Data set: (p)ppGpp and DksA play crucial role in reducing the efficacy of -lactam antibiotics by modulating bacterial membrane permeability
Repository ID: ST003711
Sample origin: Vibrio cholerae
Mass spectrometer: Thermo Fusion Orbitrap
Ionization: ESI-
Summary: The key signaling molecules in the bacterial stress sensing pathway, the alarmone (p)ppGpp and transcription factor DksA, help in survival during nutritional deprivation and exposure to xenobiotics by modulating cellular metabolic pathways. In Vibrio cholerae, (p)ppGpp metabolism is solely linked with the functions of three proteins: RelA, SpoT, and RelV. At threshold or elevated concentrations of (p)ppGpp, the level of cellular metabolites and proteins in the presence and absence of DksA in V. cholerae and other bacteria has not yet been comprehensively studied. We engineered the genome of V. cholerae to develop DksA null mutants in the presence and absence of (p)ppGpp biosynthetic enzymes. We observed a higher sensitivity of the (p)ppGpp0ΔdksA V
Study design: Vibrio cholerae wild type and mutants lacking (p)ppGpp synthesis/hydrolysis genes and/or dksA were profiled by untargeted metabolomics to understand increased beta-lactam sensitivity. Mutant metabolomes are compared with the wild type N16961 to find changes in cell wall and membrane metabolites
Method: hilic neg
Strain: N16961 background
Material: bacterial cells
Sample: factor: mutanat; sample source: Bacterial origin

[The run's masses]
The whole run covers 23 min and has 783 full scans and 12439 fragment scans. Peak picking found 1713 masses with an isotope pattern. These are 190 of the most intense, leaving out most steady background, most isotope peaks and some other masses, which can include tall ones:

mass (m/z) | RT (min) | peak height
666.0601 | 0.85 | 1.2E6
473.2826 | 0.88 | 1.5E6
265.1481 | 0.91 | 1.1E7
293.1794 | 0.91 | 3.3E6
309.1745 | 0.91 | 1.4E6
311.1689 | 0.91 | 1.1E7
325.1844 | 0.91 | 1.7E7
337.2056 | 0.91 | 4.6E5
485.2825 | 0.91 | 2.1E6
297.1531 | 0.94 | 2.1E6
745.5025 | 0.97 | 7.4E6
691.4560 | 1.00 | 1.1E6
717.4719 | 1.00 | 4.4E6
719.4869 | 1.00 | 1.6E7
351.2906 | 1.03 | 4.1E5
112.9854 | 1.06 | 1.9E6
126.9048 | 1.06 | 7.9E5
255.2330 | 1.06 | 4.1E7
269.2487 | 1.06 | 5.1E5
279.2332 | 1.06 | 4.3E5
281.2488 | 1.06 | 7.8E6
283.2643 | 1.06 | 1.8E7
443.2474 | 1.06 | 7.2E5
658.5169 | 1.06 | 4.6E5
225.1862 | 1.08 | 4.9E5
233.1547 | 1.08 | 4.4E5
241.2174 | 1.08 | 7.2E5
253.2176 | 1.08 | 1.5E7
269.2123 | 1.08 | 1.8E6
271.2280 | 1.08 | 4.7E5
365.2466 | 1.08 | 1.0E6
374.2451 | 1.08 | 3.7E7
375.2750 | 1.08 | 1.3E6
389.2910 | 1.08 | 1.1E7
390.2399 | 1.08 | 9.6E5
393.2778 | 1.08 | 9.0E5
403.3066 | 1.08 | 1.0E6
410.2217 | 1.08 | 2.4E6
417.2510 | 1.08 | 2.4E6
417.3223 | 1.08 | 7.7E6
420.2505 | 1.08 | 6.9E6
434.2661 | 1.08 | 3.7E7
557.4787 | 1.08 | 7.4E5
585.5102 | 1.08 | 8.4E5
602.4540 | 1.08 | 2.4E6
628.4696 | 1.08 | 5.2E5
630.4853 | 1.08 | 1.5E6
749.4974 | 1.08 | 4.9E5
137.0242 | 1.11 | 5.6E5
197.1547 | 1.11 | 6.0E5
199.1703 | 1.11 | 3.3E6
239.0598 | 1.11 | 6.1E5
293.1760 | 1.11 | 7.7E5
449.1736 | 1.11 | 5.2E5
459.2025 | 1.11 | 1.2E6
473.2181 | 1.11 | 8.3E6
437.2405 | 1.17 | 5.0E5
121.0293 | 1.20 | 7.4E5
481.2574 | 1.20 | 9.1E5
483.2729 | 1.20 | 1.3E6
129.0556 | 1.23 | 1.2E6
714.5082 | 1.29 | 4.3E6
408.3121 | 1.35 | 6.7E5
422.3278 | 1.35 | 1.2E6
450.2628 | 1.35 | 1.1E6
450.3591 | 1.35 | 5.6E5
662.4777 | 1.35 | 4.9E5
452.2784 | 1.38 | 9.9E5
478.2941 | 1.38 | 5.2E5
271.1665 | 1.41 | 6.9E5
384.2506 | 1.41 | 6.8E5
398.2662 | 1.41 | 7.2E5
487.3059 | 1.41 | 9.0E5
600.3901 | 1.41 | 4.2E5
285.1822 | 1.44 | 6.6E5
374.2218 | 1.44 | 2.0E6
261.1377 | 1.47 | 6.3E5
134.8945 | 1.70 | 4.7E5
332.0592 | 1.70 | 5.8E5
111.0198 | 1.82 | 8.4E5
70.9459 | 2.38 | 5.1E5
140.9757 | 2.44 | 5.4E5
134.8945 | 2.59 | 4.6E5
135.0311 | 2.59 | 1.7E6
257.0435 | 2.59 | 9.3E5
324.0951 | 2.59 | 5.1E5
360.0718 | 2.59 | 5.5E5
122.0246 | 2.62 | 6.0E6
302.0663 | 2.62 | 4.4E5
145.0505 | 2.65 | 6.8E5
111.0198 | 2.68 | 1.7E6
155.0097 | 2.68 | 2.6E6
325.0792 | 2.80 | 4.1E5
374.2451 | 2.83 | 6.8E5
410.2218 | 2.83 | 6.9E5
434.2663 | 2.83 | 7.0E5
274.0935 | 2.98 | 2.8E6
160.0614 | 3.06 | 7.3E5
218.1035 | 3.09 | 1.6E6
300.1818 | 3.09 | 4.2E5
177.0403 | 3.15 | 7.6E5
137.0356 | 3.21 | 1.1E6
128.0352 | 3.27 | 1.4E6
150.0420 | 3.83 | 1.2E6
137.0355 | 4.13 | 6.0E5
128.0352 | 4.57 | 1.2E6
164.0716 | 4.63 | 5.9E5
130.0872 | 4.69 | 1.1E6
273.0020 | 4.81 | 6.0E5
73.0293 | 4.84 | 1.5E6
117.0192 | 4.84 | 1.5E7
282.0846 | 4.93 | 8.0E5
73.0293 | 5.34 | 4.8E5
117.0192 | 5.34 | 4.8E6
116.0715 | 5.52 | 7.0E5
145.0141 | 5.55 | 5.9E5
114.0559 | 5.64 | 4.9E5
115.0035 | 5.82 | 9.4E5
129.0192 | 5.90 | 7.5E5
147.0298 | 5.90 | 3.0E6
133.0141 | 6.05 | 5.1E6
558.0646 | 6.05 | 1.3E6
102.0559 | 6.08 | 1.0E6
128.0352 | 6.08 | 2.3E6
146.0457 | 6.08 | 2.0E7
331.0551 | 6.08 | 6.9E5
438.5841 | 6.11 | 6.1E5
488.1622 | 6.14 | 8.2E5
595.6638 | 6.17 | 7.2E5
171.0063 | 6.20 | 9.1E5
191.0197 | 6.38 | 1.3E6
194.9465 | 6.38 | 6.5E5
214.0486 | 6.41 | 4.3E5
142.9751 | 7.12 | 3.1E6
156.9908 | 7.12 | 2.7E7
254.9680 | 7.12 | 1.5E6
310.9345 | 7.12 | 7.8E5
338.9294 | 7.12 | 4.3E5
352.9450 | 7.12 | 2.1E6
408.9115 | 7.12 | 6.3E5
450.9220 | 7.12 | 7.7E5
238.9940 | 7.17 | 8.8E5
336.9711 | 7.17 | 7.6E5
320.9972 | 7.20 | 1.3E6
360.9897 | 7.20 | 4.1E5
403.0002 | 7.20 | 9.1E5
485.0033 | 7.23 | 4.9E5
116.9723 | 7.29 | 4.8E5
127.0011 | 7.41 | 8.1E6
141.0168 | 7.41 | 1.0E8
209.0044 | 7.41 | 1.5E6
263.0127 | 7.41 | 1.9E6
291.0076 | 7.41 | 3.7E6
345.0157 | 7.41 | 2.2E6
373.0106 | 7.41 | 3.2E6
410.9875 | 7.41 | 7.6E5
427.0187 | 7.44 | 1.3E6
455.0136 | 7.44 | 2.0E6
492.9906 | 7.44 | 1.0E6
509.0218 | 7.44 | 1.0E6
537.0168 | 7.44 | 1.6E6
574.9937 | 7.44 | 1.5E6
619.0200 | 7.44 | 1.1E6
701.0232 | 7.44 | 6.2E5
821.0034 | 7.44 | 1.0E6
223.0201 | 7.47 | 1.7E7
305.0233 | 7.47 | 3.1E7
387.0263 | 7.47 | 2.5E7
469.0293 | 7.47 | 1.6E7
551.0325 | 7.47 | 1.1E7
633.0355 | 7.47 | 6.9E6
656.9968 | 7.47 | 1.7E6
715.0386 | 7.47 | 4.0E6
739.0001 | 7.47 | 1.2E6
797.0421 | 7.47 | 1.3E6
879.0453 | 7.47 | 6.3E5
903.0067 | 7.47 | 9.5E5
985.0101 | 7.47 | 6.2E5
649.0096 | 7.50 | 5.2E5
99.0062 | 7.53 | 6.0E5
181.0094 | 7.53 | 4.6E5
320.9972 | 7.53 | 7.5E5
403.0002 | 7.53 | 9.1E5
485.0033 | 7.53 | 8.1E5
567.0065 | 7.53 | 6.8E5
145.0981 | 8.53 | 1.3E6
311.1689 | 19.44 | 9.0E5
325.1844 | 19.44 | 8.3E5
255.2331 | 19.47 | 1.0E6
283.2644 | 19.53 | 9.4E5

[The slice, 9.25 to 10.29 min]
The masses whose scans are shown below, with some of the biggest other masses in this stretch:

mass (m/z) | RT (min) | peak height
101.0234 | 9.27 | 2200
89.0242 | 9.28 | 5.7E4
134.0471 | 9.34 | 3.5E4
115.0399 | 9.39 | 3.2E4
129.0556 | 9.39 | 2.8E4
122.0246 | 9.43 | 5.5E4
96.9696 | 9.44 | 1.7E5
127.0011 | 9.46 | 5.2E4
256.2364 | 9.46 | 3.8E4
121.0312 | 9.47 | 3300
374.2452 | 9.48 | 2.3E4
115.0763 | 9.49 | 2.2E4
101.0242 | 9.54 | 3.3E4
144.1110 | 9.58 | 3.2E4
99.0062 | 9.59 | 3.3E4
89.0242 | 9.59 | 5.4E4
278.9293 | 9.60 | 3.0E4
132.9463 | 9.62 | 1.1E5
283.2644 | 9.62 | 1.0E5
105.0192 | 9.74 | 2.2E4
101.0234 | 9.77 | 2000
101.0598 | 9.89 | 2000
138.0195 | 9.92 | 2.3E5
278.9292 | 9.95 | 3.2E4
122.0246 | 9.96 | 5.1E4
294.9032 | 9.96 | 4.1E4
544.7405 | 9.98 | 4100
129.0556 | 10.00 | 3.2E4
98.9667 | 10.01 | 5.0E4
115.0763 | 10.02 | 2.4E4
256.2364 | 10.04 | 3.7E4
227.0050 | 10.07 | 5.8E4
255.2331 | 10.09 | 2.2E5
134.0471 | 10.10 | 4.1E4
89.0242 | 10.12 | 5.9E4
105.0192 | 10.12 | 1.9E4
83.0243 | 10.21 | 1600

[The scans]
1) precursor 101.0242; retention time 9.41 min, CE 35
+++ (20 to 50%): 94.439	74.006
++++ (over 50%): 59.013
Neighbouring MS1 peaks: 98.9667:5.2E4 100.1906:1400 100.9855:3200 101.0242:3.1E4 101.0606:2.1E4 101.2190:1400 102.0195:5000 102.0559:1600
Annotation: Composition C4H5O3-; not identified further. This scan alone may not settle the call.
Peak formulas, by exact mass: 59.013 C2H3O2- (C2H2O lost)

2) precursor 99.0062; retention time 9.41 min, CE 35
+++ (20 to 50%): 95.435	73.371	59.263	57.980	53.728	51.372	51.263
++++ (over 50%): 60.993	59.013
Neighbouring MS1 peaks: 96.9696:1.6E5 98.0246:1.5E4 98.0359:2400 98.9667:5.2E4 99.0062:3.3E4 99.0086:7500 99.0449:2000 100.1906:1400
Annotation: Likely salt cluster ion: C2H4O3Na-. This scan alone may not settle the call. The spectrum may be mixed.

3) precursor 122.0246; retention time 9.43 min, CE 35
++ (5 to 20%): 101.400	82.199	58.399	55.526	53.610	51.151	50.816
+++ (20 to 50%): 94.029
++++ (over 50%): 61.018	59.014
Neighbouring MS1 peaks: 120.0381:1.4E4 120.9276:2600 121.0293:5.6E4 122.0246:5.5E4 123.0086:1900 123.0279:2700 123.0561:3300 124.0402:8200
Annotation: C6H4NO2-; most likely C6H5NO2 as [M-H]-. No structure assigned.

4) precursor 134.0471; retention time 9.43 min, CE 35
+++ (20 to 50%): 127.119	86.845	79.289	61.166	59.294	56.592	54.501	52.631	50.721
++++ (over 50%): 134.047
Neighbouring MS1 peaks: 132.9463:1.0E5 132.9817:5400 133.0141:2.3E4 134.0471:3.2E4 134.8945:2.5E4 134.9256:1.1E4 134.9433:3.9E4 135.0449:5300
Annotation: Tentative composition C5H4N5-. This scan alone may not settle the call. Much of the strong signal is not assigned to this ion.

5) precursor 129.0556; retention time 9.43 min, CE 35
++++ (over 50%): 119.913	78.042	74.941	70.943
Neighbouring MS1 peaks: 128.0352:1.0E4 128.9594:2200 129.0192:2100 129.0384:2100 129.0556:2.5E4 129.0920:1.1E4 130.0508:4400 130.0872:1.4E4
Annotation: Tentative composition C6H9O3-. This scan alone may not settle the call. Much of the strong signal is not assigned to this ion.

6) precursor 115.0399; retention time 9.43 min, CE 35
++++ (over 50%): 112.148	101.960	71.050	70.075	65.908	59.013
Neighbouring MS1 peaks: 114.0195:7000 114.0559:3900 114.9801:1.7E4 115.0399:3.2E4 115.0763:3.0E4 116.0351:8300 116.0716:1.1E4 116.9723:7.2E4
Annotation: Composition C5H7O3-; not identified further. This scan alone may not settle the call. Much of the strong signal is not assigned to this ion. The spectrum may be mixed.

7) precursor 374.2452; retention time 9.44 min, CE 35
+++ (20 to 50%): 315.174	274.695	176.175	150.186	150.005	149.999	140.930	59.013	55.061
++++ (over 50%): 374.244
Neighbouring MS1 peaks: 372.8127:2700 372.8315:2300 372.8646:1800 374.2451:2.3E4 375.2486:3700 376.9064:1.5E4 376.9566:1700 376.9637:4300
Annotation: Tentative composition C21H32N3O3-. This ion alone may not settle the call. Much of the strong signal is not assigned to this ion.

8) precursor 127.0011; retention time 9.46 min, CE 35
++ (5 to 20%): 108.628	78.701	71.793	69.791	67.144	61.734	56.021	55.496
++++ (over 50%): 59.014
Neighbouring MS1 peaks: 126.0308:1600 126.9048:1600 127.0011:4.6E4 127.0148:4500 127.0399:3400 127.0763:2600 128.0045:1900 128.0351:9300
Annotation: C3H4NaO4-; most likely C3H6O4 as [M+Na-2H]-. No structure assigned. This ion alone may not settle the call.
Peak formulas, by exact mass: 59.014 C2H3O2- (CHNaO2 lost)

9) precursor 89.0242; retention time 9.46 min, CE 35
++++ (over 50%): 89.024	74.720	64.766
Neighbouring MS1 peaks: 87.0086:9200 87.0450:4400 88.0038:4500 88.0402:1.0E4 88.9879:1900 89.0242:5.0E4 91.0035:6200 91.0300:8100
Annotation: Tentative composition C3H5O3-. This scan alone may not settle the call. Much of the strong signal is not assigned to this ion.

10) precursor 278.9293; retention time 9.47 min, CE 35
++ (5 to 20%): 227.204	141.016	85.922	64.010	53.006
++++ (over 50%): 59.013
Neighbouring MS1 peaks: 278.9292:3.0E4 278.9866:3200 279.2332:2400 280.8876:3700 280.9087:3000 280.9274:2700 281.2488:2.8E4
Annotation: Likely salt cluster ion: C4H6O8ClNaK-. This scan alone may not settle the call.

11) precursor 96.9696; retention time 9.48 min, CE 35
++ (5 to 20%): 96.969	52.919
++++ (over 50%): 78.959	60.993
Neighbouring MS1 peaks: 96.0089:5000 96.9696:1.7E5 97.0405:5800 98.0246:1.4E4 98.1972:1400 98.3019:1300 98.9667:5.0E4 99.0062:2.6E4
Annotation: CH2ClO3-; most likely CH3ClO3 as [M-H]-. No structure assigned. This scan alone may not settle the call.
Candidates, with the chance of each: 28% chloromethanetriol, OC(O)(O)Cl as [M-H]- | 5% Carbonic acid, O=C(O)O as [M+Cl]- | 67% none of these
Peak formulas, by exact mass: 60.993 CHO3- (HCl lost) | 78.959 CClO2- (H2O lost) | 96.969 precursor

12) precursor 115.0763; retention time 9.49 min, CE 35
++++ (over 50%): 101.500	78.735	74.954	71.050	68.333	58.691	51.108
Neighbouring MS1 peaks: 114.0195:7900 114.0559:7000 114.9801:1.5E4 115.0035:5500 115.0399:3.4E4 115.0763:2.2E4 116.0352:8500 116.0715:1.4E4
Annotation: Composition C6H11O2-; not identified further. This scan alone may not settle the call. Much of the strong signal is not assigned to this ion. The spectrum may be mixed.

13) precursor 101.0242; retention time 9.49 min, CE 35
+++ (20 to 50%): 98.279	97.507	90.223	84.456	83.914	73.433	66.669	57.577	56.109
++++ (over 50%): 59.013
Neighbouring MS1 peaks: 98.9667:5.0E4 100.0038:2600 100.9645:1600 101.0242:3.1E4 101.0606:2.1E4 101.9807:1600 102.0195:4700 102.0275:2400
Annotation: Tentative composition C4H5O3-. This scan alone may not settle the call. Much of the strong signal is not assigned to this ion.

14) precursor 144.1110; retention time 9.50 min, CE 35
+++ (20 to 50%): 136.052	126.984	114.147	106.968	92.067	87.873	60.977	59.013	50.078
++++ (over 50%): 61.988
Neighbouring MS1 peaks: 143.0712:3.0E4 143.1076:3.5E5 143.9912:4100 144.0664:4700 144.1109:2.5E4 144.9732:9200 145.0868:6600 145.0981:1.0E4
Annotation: Tentative composition C8H15O2-. The selected precursor is its M+1 isotope peak.

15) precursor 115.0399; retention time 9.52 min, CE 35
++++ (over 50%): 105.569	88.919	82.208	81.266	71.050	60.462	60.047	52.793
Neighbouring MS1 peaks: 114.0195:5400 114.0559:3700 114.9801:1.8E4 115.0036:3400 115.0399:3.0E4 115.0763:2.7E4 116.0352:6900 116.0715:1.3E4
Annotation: Composition C5H7O3-; not identified further. This scan alone may not settle the call. Much of the strong signal is not assigned to this ion. The spectrum may be mixed.

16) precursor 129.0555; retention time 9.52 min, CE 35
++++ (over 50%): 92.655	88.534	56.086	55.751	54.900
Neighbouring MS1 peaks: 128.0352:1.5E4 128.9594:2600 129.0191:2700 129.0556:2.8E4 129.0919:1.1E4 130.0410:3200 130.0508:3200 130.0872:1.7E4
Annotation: Tentative composition C6H9O3-. This scan alone may not settle the call. Much of the strong signal is not assigned to this ion.

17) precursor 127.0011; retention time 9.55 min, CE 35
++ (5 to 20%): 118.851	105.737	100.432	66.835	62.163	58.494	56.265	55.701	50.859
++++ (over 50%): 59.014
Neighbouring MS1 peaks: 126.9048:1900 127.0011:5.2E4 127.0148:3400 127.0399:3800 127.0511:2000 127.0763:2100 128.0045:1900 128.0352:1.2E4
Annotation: Tentative composition C3H4NaO4-. This ion alone may not settle the call. Much of the strong signal is not assigned to this ion.

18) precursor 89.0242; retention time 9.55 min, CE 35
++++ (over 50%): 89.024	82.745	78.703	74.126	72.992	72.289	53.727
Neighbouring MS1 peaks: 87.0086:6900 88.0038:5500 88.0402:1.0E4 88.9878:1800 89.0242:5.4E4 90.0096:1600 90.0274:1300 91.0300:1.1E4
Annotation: Tentative composition C3H5O3-. This scan alone may not settle the call. Much of the strong signal is not assigned to this ion.

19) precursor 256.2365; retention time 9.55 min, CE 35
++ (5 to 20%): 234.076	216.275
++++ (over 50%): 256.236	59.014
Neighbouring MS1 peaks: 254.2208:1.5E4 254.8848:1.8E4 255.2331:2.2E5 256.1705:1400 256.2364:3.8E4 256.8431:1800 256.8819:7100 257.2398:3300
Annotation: C16H31O2-; most likely C16H32O2 as [M-H]-. No structure assigned. The selected precursor is its M+1 isotope peak.

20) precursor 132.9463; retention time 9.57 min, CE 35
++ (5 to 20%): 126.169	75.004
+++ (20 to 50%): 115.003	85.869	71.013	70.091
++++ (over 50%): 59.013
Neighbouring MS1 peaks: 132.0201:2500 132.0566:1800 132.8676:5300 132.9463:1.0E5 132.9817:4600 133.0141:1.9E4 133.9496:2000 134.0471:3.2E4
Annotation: No formula scored well. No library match.

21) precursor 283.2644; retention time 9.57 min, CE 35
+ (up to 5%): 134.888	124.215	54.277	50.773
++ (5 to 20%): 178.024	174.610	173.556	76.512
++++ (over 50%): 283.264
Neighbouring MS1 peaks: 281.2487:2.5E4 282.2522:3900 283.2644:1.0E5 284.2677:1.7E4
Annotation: Tentative composition C18H35O2-. This scan alone may not settle the call.

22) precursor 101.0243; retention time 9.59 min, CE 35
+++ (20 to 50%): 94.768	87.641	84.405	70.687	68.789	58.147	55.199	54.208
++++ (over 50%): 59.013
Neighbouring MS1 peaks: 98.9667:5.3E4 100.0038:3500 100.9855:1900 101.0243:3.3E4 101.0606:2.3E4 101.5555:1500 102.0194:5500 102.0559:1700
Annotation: Composition C4H5O3-; not identified further. This scan alone may not settle the call. Much of the strong signal is not assigned to this ion.

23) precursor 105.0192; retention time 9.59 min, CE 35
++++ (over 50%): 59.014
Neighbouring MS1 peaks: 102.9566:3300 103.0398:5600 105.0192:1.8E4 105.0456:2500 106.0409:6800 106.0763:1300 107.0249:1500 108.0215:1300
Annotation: Tentative composition C3H5O4-.
Peak formulas, by exact mass: 59.014 C2H3O2- (CH2O2 lost)

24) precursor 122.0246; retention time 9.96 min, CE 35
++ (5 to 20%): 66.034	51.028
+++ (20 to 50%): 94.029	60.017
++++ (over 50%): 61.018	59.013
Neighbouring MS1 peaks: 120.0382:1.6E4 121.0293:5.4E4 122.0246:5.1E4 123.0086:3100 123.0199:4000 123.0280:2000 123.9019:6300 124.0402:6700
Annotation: C6H4NO2-; most likely C6H5NO2 as [M-H]-. No structure assigned.

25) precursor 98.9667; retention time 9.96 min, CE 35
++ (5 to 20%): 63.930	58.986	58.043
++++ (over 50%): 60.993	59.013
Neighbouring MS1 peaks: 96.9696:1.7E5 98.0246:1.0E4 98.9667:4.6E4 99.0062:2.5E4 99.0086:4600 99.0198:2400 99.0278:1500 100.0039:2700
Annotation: Losses from the precursor: H2O + NH3 to 63.930. No formula scored well. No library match.

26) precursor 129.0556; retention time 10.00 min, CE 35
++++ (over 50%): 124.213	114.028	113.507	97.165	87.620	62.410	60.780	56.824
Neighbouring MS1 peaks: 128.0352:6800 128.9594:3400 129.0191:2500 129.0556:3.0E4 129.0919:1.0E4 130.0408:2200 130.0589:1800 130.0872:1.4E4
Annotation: Tentative composition C6H9O3-. This scan alone may not settle the call. Much of the strong signal is not assigned to this ion.

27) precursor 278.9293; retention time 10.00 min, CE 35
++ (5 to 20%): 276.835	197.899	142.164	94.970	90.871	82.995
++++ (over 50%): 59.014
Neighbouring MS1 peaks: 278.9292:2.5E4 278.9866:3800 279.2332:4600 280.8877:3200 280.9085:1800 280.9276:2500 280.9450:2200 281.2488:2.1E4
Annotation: Likely salt cluster ion: C4H6O8ClNaK-. This scan alone may not settle the call.

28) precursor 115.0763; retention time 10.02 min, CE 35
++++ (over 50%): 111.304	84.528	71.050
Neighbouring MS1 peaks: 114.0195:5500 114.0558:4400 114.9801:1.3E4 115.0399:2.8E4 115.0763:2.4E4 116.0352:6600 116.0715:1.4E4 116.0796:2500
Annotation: Composition C6H11O2-; not identified further. This scan alone may not settle the call. The spectrum may be mixed.

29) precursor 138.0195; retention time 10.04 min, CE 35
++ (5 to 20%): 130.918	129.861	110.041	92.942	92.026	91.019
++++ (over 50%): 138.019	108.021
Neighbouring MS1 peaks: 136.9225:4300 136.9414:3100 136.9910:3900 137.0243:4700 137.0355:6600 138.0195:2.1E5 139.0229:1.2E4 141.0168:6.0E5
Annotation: Composition C6H4NO3-; not identified further.

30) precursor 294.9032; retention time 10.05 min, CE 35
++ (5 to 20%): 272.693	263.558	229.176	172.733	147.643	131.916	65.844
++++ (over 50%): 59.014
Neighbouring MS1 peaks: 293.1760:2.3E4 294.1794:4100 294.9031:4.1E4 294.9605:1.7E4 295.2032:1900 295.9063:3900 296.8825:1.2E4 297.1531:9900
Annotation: Likely salt cluster ion: C4H6O8ClK2-. This scan alone may not settle the call.

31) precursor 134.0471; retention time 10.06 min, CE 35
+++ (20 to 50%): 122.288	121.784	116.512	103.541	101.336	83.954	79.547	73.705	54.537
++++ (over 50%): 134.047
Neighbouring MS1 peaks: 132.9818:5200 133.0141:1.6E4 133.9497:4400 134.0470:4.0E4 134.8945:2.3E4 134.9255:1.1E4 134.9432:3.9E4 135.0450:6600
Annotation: Tentative composition C5H4N5-. This scan alone may not settle the call. Much of the strong signal is not assigned to this ion.

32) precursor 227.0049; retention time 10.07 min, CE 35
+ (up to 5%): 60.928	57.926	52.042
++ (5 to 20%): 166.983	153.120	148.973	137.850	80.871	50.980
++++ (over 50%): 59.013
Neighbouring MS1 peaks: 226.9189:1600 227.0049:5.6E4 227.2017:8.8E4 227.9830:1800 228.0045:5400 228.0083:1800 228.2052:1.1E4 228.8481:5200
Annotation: No formula scored well. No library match. The spectrum may be mixed.

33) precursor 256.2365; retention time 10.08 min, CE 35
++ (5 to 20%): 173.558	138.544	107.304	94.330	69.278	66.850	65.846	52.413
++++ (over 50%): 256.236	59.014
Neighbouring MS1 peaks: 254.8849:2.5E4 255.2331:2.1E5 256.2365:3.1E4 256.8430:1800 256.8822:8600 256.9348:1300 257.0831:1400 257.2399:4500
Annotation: C16H31O2-; most likely C16H32O2 as [M-H]-. No structure assigned. The selected precursor is its M+1 isotope peak.

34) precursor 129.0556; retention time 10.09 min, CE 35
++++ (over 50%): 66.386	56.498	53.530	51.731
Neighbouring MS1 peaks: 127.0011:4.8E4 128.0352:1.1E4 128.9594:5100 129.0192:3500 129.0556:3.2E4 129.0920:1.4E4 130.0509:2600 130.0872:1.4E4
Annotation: Tentative composition C6H9O3-. This scan alone may not settle the call. Much of the strong signal is not assigned to this ion.

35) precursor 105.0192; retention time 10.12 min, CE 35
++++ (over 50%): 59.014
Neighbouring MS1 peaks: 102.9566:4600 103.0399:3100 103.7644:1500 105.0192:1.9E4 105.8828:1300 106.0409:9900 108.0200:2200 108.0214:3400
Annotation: Tentative composition C3H5O4-.
Peak formulas, by exact mass: 59.014 C2H3O2- (CH2O2 lost)

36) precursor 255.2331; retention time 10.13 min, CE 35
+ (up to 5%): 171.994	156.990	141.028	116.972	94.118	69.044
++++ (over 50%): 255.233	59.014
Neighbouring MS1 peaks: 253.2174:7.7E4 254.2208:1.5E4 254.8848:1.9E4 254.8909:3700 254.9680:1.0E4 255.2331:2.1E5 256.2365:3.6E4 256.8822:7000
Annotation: C16H31O2-; most likely C16H32O2 as [M-H]-. No structure assigned.
Candidates for C16H32O2 [M-H]-, with the chance of each: 35% Palmitic acid, CCCCCCCCCCCCCCCC(=O)O | 11% Tetradecyl acetate, CCCCCCCCCCCCCCOC(C)=O | 54% none of these
Peak formulas, by exact mass: 59.014 C2H3O2- (C14H28 lost) | 255.233 precursor

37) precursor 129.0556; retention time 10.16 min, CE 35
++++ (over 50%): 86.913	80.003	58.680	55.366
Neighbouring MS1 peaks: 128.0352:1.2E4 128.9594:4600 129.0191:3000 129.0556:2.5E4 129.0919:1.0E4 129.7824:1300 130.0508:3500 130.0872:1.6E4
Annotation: Composition C6H9O3-; not identified further. This scan alone may not settle the call. Much of the strong signal is not assigned to this ion.

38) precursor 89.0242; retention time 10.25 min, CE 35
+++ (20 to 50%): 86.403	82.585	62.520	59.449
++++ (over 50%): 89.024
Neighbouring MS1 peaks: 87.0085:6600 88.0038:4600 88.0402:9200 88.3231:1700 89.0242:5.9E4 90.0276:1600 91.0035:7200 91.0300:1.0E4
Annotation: Tentative composition C3H5O3-. Possibly formed in the source. Much of the strong signal is not assigned to this ion.

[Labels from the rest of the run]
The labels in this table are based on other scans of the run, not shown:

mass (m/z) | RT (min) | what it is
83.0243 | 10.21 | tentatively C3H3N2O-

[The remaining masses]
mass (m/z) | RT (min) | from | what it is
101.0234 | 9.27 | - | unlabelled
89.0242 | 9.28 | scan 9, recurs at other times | tentatively C3H5O3- (the spectrum may be mixed) (perhaps background, or a peak's tail)
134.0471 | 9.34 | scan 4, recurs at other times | tentatively C5H4N5- (the spectrum may be mixed) (perhaps background, or a peak's tail)
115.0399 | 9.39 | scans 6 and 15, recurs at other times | probably C5H7O3- (the spectrum may be mixed) (perhaps background, or a peak's tail)
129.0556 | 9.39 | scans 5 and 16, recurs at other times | tentatively C6H9O3- (the spectrum may be mixed) (perhaps background, or a peak's tail)
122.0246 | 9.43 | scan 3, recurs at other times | probably C6H5NO2 [M-H]- (perhaps background, or a peak's tail)
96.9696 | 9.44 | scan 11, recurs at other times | probably CH3ClO3 [M-H]- (perhaps background, or a peak's tail)
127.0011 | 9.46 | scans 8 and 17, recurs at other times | probably C3H6O4 [M+Na-2H]- (perhaps background, or a peak's tail)
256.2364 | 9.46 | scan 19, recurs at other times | perhaps an isotope peak of C16H31O2- (perhaps background, or a peak's tail)
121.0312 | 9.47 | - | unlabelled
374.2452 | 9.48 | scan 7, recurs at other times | tentatively C21H32N3O3- (the spectrum may be mixed) (perhaps background, or a peak's tail)
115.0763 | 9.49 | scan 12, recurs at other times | probably C6H11O2- (the spectrum may be mixed) (perhaps background, or a peak's tail)
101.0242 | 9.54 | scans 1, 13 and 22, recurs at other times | probably C4H5O3- (perhaps background, or a peak's tail)
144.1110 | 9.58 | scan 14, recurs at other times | perhaps an isotope peak of C8H15O2- (perhaps background, or a peak's tail)
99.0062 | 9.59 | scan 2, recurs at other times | probably a salt cluster ion (perhaps background, or a peak's tail)
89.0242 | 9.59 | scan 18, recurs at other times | tentatively C3H5O3- (the spectrum may be mixed) (perhaps background, or a peak's tail)
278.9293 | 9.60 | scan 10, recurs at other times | probably a salt cluster ion (perhaps background, or a peak's tail)
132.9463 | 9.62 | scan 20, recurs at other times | unlabelled (perhaps background, or a peak's tail)
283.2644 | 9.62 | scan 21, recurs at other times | tentatively C18H35O2- (perhaps background, or a peak's tail)
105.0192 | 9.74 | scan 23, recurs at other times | tentatively C3H5O4- (perhaps background, or a peak's tail)
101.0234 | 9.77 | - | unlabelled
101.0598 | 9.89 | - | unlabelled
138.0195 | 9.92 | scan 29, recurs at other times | probably C6H4NO3- (perhaps background, or a peak's tail)
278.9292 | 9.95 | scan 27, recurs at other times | probably a salt cluster ion (perhaps background, or a peak's tail)
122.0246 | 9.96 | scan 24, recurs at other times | probably C6H5NO2 [M-H]- (perhaps background, or a peak's tail)
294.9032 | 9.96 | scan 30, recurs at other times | probably a salt cluster ion (perhaps background, or a peak's tail)
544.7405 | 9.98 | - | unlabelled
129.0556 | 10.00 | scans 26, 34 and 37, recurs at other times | tentatively C6H9O3- (the spectrum may be mixed) (perhaps background, or a peak's tail)
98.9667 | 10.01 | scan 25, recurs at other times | unlabelled (perhaps background, or a peak's tail)
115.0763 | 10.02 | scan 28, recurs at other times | probably C6H11O2- (the spectrum may be mixed) (perhaps background, or a peak's tail)
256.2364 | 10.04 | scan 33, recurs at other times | perhaps an isotope peak of C16H31O2- (perhaps background, or a peak's tail)
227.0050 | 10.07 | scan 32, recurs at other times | unlabelled (perhaps background, or a peak's tail)
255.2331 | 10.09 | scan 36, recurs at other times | probably C16H32O2 [M-H]- (perhaps background, or a peak's tail)
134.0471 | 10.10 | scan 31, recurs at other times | tentatively C5H4N5- (the spectrum may be mixed) (perhaps background, or a peak's tail)
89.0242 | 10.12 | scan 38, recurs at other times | tentatively C3H5O3- (the spectrum may be mixed) (perhaps background, or a peak's tail)
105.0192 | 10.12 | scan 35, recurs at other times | tentatively C3H5O4- (perhaps background, or a peak's tail)